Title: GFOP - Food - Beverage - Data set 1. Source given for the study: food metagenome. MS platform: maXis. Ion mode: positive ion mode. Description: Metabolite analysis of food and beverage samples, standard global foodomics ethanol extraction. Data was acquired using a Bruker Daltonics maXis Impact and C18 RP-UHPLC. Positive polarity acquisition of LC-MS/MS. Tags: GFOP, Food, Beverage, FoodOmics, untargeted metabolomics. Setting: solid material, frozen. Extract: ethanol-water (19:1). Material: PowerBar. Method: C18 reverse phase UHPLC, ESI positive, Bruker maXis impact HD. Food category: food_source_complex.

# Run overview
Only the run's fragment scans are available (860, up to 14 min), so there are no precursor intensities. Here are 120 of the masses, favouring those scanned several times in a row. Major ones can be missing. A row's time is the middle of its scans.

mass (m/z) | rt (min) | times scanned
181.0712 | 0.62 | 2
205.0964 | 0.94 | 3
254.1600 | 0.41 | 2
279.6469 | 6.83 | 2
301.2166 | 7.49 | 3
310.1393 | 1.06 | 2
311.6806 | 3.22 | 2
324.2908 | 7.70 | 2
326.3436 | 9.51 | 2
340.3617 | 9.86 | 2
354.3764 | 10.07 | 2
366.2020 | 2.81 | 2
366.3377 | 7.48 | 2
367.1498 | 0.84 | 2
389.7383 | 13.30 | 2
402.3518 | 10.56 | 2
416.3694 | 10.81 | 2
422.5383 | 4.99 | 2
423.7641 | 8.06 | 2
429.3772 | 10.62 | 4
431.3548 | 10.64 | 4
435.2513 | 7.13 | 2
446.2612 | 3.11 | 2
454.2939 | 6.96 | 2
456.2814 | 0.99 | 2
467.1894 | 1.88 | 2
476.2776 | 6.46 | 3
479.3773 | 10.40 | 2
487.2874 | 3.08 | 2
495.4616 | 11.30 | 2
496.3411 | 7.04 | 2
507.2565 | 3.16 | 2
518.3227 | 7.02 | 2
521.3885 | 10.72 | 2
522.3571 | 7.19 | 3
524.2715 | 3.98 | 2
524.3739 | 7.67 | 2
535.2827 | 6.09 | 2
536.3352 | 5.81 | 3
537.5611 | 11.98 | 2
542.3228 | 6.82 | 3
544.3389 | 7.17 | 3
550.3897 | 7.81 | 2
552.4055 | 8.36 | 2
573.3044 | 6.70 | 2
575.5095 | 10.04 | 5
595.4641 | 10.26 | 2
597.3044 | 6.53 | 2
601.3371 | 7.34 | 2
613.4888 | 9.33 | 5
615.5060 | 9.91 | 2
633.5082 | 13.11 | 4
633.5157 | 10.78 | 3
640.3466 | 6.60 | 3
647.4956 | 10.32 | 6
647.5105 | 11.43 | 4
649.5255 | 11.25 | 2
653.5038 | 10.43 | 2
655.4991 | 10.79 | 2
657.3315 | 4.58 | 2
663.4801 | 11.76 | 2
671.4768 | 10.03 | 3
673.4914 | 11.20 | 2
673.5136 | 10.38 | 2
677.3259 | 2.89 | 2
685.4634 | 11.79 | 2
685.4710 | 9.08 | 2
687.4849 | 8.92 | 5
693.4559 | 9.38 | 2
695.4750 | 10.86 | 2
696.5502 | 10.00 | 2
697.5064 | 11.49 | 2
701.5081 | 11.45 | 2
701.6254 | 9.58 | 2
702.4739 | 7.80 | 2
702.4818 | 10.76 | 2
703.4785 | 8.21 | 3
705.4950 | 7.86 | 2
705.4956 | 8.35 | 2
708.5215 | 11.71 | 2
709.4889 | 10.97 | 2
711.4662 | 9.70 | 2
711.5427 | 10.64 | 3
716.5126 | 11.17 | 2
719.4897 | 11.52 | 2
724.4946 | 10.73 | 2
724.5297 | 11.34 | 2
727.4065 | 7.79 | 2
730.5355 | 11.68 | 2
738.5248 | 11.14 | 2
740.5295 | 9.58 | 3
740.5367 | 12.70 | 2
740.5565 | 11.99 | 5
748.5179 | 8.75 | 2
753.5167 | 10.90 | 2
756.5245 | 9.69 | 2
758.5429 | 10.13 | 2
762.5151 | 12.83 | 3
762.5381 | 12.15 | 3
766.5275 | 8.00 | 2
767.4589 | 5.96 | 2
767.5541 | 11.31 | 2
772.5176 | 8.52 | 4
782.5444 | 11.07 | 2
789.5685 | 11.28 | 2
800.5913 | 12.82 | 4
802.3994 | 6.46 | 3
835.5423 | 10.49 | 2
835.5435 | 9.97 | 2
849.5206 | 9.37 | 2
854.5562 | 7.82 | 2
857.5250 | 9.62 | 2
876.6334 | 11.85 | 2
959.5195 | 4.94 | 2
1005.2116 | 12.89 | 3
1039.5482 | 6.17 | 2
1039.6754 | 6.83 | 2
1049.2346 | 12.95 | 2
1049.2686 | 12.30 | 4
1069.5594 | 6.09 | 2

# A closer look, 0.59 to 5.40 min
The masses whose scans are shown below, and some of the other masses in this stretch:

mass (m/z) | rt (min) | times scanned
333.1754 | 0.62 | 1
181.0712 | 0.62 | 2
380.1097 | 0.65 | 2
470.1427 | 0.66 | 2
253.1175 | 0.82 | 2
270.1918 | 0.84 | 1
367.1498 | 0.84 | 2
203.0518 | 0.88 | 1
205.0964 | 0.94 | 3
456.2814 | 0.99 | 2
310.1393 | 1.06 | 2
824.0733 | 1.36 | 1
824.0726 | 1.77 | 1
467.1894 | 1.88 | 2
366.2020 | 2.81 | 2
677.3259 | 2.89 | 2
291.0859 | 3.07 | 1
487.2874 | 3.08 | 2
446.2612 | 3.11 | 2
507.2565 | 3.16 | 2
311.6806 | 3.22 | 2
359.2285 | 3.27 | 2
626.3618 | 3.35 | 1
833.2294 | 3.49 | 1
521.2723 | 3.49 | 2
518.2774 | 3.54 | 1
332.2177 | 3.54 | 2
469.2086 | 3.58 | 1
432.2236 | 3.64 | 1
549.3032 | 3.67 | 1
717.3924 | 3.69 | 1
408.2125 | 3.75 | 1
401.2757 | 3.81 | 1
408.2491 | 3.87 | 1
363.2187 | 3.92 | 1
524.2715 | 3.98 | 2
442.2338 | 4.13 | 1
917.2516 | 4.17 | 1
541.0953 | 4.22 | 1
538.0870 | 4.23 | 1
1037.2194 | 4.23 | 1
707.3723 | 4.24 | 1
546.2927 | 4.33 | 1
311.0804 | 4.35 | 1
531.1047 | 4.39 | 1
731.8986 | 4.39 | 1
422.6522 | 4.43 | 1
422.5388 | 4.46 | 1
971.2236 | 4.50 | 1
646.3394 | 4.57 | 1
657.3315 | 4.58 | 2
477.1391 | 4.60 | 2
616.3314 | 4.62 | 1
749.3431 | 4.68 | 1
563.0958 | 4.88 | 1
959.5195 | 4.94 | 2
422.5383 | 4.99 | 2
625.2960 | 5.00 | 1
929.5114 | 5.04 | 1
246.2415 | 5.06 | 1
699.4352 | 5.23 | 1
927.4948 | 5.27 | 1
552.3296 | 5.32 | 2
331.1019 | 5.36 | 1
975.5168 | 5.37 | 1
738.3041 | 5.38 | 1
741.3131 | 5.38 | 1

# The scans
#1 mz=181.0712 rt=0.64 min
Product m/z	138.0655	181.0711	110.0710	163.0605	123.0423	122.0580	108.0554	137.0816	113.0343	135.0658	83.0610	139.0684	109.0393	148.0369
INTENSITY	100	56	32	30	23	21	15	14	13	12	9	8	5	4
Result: [M+H]+ of C7H8N4O2, probably Theobromine, Cn1cnc2c1c(=O)[nH]c(=O)n2C. (p = 0.89).
Annotated peaks: 181.0711: C7H9N4O2+ (precursor); 163.0605: C7H7N4O+ (loss of H2O); 138.0655: C6H8N3O+ (loss of HNCO); 137.0816: C6H9N4+ (loss of CO2); 135.0658: C6H7N4+ (loss of CH2O2); 113.0343: C4H5N2O2+ (loss of C3H4N2); 110.0710: C5H8N3+ (loss of C2HNO2); 109.0393: C5H5N2O+ (loss of C2H4N2O); 108.0554: C5H6N3+ (loss of C2H3NO2); 83.0610: C4H7N2+ (loss of C3H2N2O2)
Ranked candidates for C7H8N4O2 [M+H]+: Theobromine, Cn1cnc2c1c(=O)[nH]c(=O)n2C, p=0.89; none of these, p=0.11

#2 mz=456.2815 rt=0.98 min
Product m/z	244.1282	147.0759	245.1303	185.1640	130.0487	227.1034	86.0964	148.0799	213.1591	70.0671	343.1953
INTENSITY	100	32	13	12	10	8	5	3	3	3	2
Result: Best ion formula, uncertain: C21H38N5O6+. (p = 0.81).
Annotated peaks: 244.1282: C10H18N3O4+; 227.1034: C10H15N2O4+; 185.1640: C10H21N2O+; 147.0759: C5H11N2O3+; 130.0487: C5H8NO3+; 86.0964: C5H12N+

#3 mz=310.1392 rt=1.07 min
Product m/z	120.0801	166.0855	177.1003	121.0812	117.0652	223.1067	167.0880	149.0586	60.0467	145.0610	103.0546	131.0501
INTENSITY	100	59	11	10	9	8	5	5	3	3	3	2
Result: [M+H]+ of C14H19N3O5; probably Ser-Gly-Phe, NC(CO)C(=O)NCC(=O)NC(Cc1ccccc1)C(=O)O or a near isomer. (p = 0.75).
Annotated peaks: 223.1067: C11H15N2O3+ (loss of C3H5NO2); 177.1003: C10H13N2O+; 166.0855: C9H12NO2+; 149.0586: C9H9O2+; 120.0801: C8H10N+; 117.0652: C4H9N2O2+

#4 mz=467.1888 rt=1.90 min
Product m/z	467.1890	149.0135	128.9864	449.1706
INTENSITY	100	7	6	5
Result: Best ion formula, uncertain: C21H32NaO10+. This scan alone may not settle the call.

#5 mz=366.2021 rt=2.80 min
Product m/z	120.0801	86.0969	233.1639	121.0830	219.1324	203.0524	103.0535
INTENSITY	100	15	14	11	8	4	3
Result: C18H28N3O5+; most likely C18H27N3O5 as [M+H]+. No structure assigned. (p = 1.00). Class: Polypeptides.
Annotated peaks: 233.1639: C14H21N2O+; 219.1324: C9H19N2O4+; 120.0801: C8H10N+; 86.0969: C5H12N+
Ranked candidates for C18H27N3O5 [M+H]+: Phe-Leu-Ser, CC(C)CC(NC(=O)C(N)Cc1ccccc1)C(=O)NC(CO)C(=O)O, p=0.07; Phe-Ile-Ser, CCC(C)C(NC(=O)C(N)Cc1ccccc1)C(=O)NC(CO)C(=O)O, p=0.05; none of these, p=0.88

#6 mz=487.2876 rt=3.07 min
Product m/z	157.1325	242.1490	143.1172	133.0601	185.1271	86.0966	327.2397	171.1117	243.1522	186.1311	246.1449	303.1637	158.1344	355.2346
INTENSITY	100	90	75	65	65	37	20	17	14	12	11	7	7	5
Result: C21H39N6O7+; most likely C21H38N6O7 as [M+H]+. No structure assigned. (p = 0.95).
Annotated peaks: 355.2346: C17H31N4O4+; 327.2397: C16H31N4O3+; 246.1449: C10H20N3O4+; 242.1490: C11H20N3O3+; 185.1271: C9H17N2O2+; 171.1117: C8H15N2O2+; 157.1325: C8H17N2O+; 143.1172: C7H15N2O+; 133.0601: C4H9N2O3+; 86.0966: C5H12N+

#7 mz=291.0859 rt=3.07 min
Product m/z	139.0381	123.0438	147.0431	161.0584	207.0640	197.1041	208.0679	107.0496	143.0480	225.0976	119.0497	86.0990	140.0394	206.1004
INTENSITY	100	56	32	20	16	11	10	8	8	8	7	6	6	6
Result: [M+H]+ of C15H14O6; probably epicatechin, Oc1cc(O)c2c(c1)OC(c1ccc(O)c(O)c1)C(O)C2 or a near isomer. (p = 0.82). Class: Flavonoids.
Annotated peaks: 207.0640: C11H11O4+ (loss of C4H4O2); 161.0584: C10H9O2+; 147.0431: C9H7O2+; 143.0480: C10H7O+; 139.0381: C7H7O3+; 123.0438: C7H7O2+; 119.0497: C8H7O+; 107.0496: C7H7O+
Ranked candidates for C15H14O6 [M+H]+: epicatechin, Oc1cc(O)c2c(c1)OC(c1ccc(O)c(O)c1)C(O)C2, p=0.40; none of these, p=0.60

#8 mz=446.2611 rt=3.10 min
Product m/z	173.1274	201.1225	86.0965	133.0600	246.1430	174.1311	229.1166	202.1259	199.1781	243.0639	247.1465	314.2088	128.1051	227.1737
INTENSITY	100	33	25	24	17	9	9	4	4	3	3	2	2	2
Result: C19H36N5O7+; most likely C19H35N5O7 as [M+H]+. No structure assigned. (p = 1.00).
Annotated peaks: 246.1430: C10H20N3O4+; 229.1166: C10H17N2O4+; 201.1225: C9H17N2O3+; 173.1274: C8H17N2O2+; 133.0600: C4H9N2O3+; 86.0965: C5H12N+

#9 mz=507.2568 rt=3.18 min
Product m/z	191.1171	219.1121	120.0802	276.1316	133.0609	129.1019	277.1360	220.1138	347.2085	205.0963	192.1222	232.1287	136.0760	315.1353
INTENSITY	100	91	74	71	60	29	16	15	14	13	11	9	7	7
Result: Best ion formula, uncertain: C23H35N6O7+. Another ion of the same compound would help confirm this. (p = 0.67).
Annotated peaks: 232.1287: C9H18N3O4+; 219.1121: C12H15N2O2+; 205.0963: C11H13N2O2+; 191.1171: C11H15N2O+; 136.0760: C8H10NO+; 133.0609: C4H9N2O3+; 129.1019: C6H13N2O+; 120.0802: C8H10N+

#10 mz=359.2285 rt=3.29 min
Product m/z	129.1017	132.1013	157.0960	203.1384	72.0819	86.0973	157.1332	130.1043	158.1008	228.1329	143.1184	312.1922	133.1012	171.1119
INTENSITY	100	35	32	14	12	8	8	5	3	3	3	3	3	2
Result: C16H31N4O5+; most likely C16H30N4O5 as [M+H]+. No structure assigned. (p = 0.95). Class: Polypeptides.
Annotated peaks: 203.1384: C9H19N2O3+; 157.1332: C8H17N2O+; 157.0960: C7H13N2O2+; 132.1013: C6H14NO2+; 129.1017: C6H13N2O+; 86.0973: C5H12N+; 72.0819: C4H10N+
Ranked candidates for C16H30N4O5 [M+H]+: CCC(C)C(NC(=O)C(C)NC(=O)C(NC(=O)CN)C(C)C)C(=O)O (in silico), p=0.13; none of these, p=0.87

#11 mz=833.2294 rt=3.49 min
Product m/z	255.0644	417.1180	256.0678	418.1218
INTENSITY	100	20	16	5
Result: The ion is C42H41O18+. (p = 0.96).
Annotated peaks: 255.0644: C15H11O4+

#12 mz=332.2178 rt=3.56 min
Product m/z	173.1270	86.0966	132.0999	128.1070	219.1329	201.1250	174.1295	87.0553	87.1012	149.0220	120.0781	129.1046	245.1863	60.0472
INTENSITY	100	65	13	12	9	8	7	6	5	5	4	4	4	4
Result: C15H30N3O5+; most likely C15H29N3O5 as [M+H]+. No structure assigned. (p = 0.97). Class: Carboxylic acids and derivatives.
Annotated peaks: 219.1329: C9H19N2O4+; 173.1270: C8H17N2O2+; 149.0220: C8H5O3+; 132.0999: C6H14NO2+; 128.1070: C7H14NO+; 87.0553: C3H7N2O+; 86.0966: C5H12N+
Ranked candidates for C15H29N3O5 [M+H]+: Ser-Ile-Ile, CCC(C)C(NC(=O)C(NC(=O)C(N)CO)C(C)CC)C(=O)O, p=0.16; Ser-Ile-Leu, CCC(C)C(NC(=O)C(N)CO)C(=O)NC(CC(C)C)C(=O)O, p=0.10; Ser-Leu-Leu, CC(C)CC(NC(=O)C(CC(C)C)NC(=O)C(N)CO)C(=O)O, p=0.04; Ser-Leu-Ile, CCC(C)C(NC(=O)C(CC(C)C)NC(=O)C(N)CO)C(=O)O, p=0.04; none of these, p=0.66

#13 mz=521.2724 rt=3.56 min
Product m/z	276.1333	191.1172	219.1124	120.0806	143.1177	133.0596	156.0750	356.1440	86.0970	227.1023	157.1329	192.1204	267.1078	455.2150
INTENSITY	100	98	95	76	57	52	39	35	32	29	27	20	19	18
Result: Best ion formula, uncertain: C24H37N6O7+. Another ion of the same compound would help confirm this. (p = 0.53).
Annotated peaks: 356.1440: C15H22N3O7+; 276.1333: C14H18N3O3+; 267.1078: C11H15N4O4+; 219.1124: C12H15N2O2+; 191.1172: C11H15N2O+; 157.1329: C8H17N2O+; 143.1177: C7H15N2O+; 133.0596: C4H9N2O3+; 120.0806: C8H10N+; 86.0970: C5H12N+

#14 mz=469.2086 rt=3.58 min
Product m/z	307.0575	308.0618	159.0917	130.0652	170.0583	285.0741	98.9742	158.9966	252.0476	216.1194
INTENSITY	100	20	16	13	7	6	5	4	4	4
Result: Best ion formula, uncertain: C21H34NaO10+. Another ion of the same compound would help confirm this. Some main peaks are unassigned, so the spectrum may be mixed.

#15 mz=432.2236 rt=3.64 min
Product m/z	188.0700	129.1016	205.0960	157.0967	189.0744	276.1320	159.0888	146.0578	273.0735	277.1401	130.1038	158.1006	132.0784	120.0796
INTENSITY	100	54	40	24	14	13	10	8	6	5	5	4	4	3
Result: C21H30N5O5+; most likely C21H29N5O5 as [M+H]+. No structure assigned. (p = 0.99).
Annotated peaks: 277.1401: C16H21O4+; 273.0735: C15H13O5+; 205.0960: C11H13N2O2+; 188.0700: C11H10NO2+; 157.0967: C7H13N2O2+; 129.1016: C6H13N2O+
Ranked candidates for C21H29N5O5 [M+H]+: CC(NC(=O)C(NC(=O)CN)C(C)C)C(=O)NC(Cc1c[nH]c2ccccc12)C(=O)O (in silico), p=0.21; none of these, p=0.79

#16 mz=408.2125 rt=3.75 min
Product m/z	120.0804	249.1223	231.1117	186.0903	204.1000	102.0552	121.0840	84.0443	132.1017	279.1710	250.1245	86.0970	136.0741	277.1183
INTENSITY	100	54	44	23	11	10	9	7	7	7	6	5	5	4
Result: C20H30N3O6+; most likely C20H29N3O6 as [M+H]+. No structure assigned. (p = 0.96). Class: Polypeptides.
Annotated peaks: 279.1710: C15H23N2O3+; 277.1183: C14H17N2O4+; 249.1223: C13H17N2O3+; 231.1117: C13H15N2O2+; 204.1000: C12H14NO2+; 186.0903: C12H12NO+; 136.0741: C8H10NO+; 132.1017: C6H14NO2+; 120.0804: C8H10N+; 102.0552: C4H8NO2+; 86.0970: C5H12N+; 84.0443: C4H6NO+
Ranked candidates for C20H29N3O6 [M+H]+: Glu-Phe-Leu, CC(C)CC(NC(=O)C(Cc1ccccc1)NC(=O)C(N)CCC(=O)O)C(=O)O, p=0.46; Glu-Phe-Ile, CCC(C)C(NC(=O)C(Cc1ccccc1)NC(=O)C(N)CCC(=O)O)C(=O)O, p=0.13; none of these, p=0.41

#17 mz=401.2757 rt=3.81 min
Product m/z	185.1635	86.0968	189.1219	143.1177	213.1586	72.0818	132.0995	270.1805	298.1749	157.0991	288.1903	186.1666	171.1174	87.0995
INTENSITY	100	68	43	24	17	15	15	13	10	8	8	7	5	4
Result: C19H37N4O5+; most likely C19H36N4O5 as [M+H]+. No structure assigned. (p = 0.94). Class: Polypeptides.
Annotated peaks: 298.1749: C14H24N3O4+; 288.1903: C13H26N3O4+; 270.1805: C13H24N3O3+; 213.1586: C11H21N2O2+; 189.1219: C8H17N2O3+; 185.1635: C10H21N2O+; 171.1174: C13H15+; 157.0991: C12H13+; 143.1177: C7H15N2O+; 86.0968: C5H12N+; 72.0818: C4H10N+

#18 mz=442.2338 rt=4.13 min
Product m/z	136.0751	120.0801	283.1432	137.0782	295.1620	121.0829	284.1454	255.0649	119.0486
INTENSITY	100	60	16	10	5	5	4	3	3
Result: C24H32N3O5+; most likely C24H31N3O5 as [M+H]+. No structure assigned. (p = 0.98).
Annotated peaks: 295.1620: C15H23N2O4+; 283.1432: C17H19N2O2+; 136.0751: C8H10NO+; 120.0801: C8H10N+
Ranked candidates for C24H31N3O5 [M+H]+: Tyr-Phe-Leu, CC(C)CC(NC(=O)C(Cc1ccccc1)NC(=O)C(N)Cc1ccc(O)cc1)C(=O)O, p=0.09; Phe-Tyr-Leu, CC(C)CC(NC(=O)C(Cc1ccc(O)cc1)NC(=O)C(N)Cc1ccccc1)C(=O)O, p=0.08; Phe-Tyr-Ile, CCC(C)C(NC(=O)C(Cc1ccc(O)cc1)NC(=O)C(N)Cc1ccccc1)C(=O)O, p=0.06; Tyr-Phe-Ile, CCC(C)C(NC(=O)C(Cc1ccccc1)NC(=O)C(N)Cc1ccc(O)cc1)C(=O)O, p=0.04; none of these, p=0.73

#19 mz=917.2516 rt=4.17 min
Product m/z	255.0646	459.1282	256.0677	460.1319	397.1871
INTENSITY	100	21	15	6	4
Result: The ion is C46H45O20+. (p = 0.95).
Annotated peaks: 255.0646: C15H11O4+

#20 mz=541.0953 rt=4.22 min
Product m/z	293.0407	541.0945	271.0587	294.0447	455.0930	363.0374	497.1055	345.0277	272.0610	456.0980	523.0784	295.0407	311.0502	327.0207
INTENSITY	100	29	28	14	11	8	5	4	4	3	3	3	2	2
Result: [M+Na]+ of C24H22O13; probably Malonylgenistin, O=C(O)CC(=O)OCC1OC(Oc2cc(O)c3c(=O)c(-c4ccc(O)cc4)coc3c2)C(O)C(O)C1O or a near isomer. (p = 0.75).
Annotated peaks: 541.0945: C24H22NaO13+ (precursor); 497.1055: C23H22NaO11+ (loss of CO2); 455.0930: C21H20NaO10+ (loss of C3H2O3); 363.0374: C16H11O10+
Ranked candidates for C24H22O13 [M+Na]+: Malonylgenistin, O=C(O)CC(=O)OCC1OC(Oc2cc(O)c3c(=O)c(-c4ccc(O)cc4)coc3c2)C(O)C(O)C1O, p=0.23; O=C(O)CC(=O)OCC1OC(Oc2cc(O)c3c(=O)cc(-c4ccc(O)cc4)oc3c2)C(O)C(O)C1O, p=0.16; none of these, p=0.61

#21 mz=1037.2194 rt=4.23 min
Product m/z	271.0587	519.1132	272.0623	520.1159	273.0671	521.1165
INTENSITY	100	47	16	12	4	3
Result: Appears at about the same time as scan 20, and together they fit one molecule, C24H22O13, as [M+Na]+ there and [2M+H]+ here. So this ion is probably C48H45O26+.
Annotated peaks: 271.0587: C15H11O5+
Ranked candidates for C24H22O13 [2M+H]+: O=C(O)CC(=O)OCC1OC(Oc2cc(O)c3c(=O)cc(-c4ccc(O)cc4)oc3c2)C(O)C(O)C1O, p=0.10; Malonylgenistin, O=C(O)CC(=O)OCC1OC(Oc2cc(O)c3c(=O)c(-c4ccc(O)cc4)coc3c2)C(O)C(O)C1O, p=0.05; none of these, p=0.85

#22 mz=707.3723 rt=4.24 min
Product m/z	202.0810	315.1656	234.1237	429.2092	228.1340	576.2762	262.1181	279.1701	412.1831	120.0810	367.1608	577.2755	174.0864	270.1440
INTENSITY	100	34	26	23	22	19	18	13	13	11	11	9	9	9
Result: Best ion formula, uncertain: C32H51N8O10+. (p = 0.56).
Annotated peaks: 262.1181: C13H16N3O3+; 234.1237: C12H16N3O2+; 228.1340: C10H18N3O3+; 174.0864: C6H12N3O3+; 120.0810: C8H10N+
Ranked candidates for C32H50N8O10 [M+H]+: CCC(C)C(NC(=O)C(CO)NC(=O)C(CC(N)=O)NC(=O)C(CC(N)=O)NC(=O)C(N)Cc1ccccc1)C(=O)NC(CC(C)C)C(=O)O, p=0.34; none of these, p=0.66

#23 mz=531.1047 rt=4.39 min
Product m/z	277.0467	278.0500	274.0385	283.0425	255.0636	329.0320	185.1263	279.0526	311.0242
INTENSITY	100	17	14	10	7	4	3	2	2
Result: The ion is C30H20NaO8+. (p = 0.99)

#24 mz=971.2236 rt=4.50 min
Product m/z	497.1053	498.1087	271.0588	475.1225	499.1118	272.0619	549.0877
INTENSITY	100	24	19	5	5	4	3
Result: The ion is C46H44NaO22+. (p = 0.98)

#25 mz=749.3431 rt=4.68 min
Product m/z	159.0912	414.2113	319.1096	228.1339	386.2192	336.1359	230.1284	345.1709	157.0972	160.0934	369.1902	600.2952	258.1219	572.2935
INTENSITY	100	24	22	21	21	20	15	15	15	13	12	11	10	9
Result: C37H49N8O7S+; most likely C37H48N8O7S as [M+H]+. No structure assigned. (p = 0.97).
Annotated peaks: 230.1284: C13H16N3O+; 228.1339: C10H18N3O3+; 159.0912: C10H11N2+; 157.0972: C7H13N2O2+

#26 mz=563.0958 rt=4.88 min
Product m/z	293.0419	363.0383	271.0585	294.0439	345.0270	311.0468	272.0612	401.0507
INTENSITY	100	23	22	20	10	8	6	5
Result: The ion is C30H20NaO10+. (p = 0.99).
Annotated peaks: 345.0270: C16H9O9+

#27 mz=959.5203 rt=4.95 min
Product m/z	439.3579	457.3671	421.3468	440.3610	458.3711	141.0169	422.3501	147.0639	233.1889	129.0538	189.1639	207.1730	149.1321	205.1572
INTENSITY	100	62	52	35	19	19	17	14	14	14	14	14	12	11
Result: [M+H]+ of C48H78O19; a weak lead is CC1OC(OC2C(OC3C(OC4CCC5(C)C(CCC6(C)C5CC=C5C7CC(C)(CO)CC(O)C7(C)CCC56C)C4(C)CO)OC(C(=O)O)C(O)C3O)OC(CO)C(O)C2O)C(O)C(O)C1O or something close to it. (p = 0.53).
Annotated peaks: 457.3671: C30H49O3+; 439.3579: C30H47O2+; 233.1889: C16H25O+; 207.1730: C14H23O+; 205.1572: C14H21O+; 189.1639: C14H21+; 149.1321: C11H17+; 147.0639: C6H11O4+; 141.0169: C6H5O4+; 129.0538: C6H9O3+
Ranked candidates for C48H78O19 [M+H]+: CC1OC(OC2C(OC3C(OC4CCC5(C)C(CCC6(C)C5CC=C5C7CC(C)(CO)CC(O)C7(C)CCC56C)C4(C)CO)OC(C(=O)O)C(O)C3O)OC(CO)C(O)C2O)C(O)C(O)C1O, p=0.26; soyasaponin A3, CC1OC(OC2C(OC3C(OC4CCC5(C)C(CCC6(C)C5CC=C5C7CC(C)(C)C(O)C(O)C7(C)CCC56C)C4(C)CO)OC(C(=O)O)C(O)C3O)OC(CO)C(O)C2O)C(O)C(O)C1O, p=0.11; CC1OC(OC2C(OC3C(OC4CCC5(C)C(CCC6(C)C5CC=C5C7CC(C)(CO)C(C)C(O)C7(C)CCC56C)C4CO)OC(C(=O)O)C(O)C3O)OC(CO)C(O)C2O)C(O)C(O)C1O, p=0.05; none of these, p=0.58

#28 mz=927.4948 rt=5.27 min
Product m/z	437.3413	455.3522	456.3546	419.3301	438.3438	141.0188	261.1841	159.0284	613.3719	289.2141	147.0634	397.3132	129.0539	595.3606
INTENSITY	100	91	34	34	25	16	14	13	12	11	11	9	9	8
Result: C47H75O18+; most likely C47H74O18 as [M+H]+. No structure assigned. (p = 0.94).
Annotated peaks: 455.3522: C30H47O3+; 419.3301: C30H43O+; 397.3132: C27H41O2+; 289.2141: C19H29O2+; 261.1841: C17H25O2+; 159.0284: C6H7O5+; 147.0634: C6H11O4+; 141.0188: C6H5O4+; 129.0539: C6H9O3+

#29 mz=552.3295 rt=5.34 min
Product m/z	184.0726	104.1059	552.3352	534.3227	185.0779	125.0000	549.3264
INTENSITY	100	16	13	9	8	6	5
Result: A weak lead: LPC 18:2;O2, C26H50NO9P, [M+H]+. (p = 0.88).
Annotated peaks: 534.3227: C26H49NO8P+ (loss of H2O); 184.0726: C5H15NO4P+; 125.0000: C2H6O4P+; 104.1059: C5H14NO+

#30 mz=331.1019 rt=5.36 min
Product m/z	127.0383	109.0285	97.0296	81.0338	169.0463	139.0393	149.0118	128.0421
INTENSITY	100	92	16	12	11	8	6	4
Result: The ion is C14H19O9+. (p = 1.00). Class: Carboxylic acids and derivatives.
Annotated peaks: 139.0393: C7H7O3+; 127.0383: C6H7O3+; 109.0285: C6H5O2+; 97.0296: C5H5O2+; 81.0338: C5H5O+
Ranked candidates for C14H20O10 [M+H-H2O]+: CC(=O)OCC1OC(O)C(OC(C)=O)C(OC(C)=O)C1OC(C)=O, p=0.18; none of these, p=0.82

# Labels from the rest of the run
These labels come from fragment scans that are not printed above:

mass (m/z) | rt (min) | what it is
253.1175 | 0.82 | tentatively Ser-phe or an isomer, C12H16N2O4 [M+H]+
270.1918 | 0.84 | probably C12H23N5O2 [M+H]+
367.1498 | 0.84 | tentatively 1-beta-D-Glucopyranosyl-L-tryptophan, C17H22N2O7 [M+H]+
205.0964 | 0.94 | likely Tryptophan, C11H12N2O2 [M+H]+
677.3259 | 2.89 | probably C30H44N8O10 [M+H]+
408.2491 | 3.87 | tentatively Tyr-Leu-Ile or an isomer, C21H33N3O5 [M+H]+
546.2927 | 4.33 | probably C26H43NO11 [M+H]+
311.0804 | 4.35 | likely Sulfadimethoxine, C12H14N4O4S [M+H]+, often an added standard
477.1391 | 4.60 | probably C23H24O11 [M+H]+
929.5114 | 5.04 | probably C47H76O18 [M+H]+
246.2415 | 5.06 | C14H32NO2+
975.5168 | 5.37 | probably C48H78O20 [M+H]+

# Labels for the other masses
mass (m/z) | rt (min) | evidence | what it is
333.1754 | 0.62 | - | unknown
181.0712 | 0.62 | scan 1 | likely Theobromine, C7H8N4O2 [M+H]+
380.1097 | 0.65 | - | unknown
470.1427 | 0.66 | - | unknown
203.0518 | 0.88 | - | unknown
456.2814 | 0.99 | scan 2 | tentatively C21H38N5O6+
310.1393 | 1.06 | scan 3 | likely Ser-Gly-Phe or an isomer, C14H19N3O5 [M+H]+
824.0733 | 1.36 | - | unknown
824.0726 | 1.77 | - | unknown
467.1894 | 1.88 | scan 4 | tentatively C21H32NaO10+
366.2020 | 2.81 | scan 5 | probably C18H27N3O5 [M+H]+
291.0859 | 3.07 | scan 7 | likely epicatechin or an isomer, C15H14O6 [M+H]+
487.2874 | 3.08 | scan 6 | probably C21H38N6O7 [M+H]+
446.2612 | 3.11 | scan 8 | probably C19H35N5O7 [M+H]+
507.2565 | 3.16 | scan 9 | tentatively C23H35N6O7+
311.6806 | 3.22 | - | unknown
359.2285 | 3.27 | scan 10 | probably C16H30N4O5 [M+H]+
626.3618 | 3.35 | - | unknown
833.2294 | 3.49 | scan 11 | C42H41O18+
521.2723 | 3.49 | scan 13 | tentatively C24H37N6O7+
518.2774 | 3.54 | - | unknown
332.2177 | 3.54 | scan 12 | probably C15H29N3O5 [M+H]+
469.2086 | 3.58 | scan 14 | tentatively C21H34NaO10+ (the spectrum may be mixed)
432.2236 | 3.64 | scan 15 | probably C21H29N5O5 [M+H]+
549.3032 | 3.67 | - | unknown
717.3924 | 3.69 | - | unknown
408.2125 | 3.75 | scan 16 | probably C20H29N3O6 [M+H]+
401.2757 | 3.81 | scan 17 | probably C19H36N4O5 [M+H]+
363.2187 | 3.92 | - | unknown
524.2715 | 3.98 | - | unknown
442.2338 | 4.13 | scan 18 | probably C24H31N3O5 [M+H]+
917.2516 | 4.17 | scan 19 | C46H45O20+
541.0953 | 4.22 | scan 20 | likely Malonylgenistin or an isomer, C24H22O13 [M+Na]+
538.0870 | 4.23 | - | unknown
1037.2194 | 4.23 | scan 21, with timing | probably [2M+H]+ of the molecule that gives 541.0953 (likely Malonylgenistin or an isomer)
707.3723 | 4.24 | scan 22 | tentatively C32H51N8O10+
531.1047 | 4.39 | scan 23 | C30H20NaO8+
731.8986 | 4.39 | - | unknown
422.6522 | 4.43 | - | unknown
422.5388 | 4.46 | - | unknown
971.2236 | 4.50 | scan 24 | C46H44NaO22+
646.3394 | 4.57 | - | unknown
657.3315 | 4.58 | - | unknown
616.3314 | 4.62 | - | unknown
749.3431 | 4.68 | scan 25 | probably C37H48N8O7S [M+H]+
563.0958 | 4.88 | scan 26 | C30H20NaO10+
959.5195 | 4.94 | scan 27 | tentatively CC1OC(OC2C(OC3C(OC4CCC5(C)C(CCC6(C)C5CC=C5C7CC(C)(CO)CC(O)C7(C)CCC56C)C4(C)CO)OC(C(=O)O)C(O)C3O)OC(CO)C(O)C2O)C(O)C(O)C1O or an isomer, C48H78O19 [M+H]+
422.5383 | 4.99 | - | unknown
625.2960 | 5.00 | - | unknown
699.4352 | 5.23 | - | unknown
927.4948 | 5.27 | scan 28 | probably C47H74O18 [M+H]+
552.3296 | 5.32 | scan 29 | tentatively LPC 18:2;O2, C26H50NO9P [M+H]+
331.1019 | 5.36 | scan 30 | C14H19O9+
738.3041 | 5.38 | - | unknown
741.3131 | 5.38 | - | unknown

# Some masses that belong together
- At 4.22 min, 2 masses probably come from one molecule, likely Malonylgenistin or an isomer (C24H22O13): 541.0953 [M+Na]+ and 1037.2194 [2M+H]+.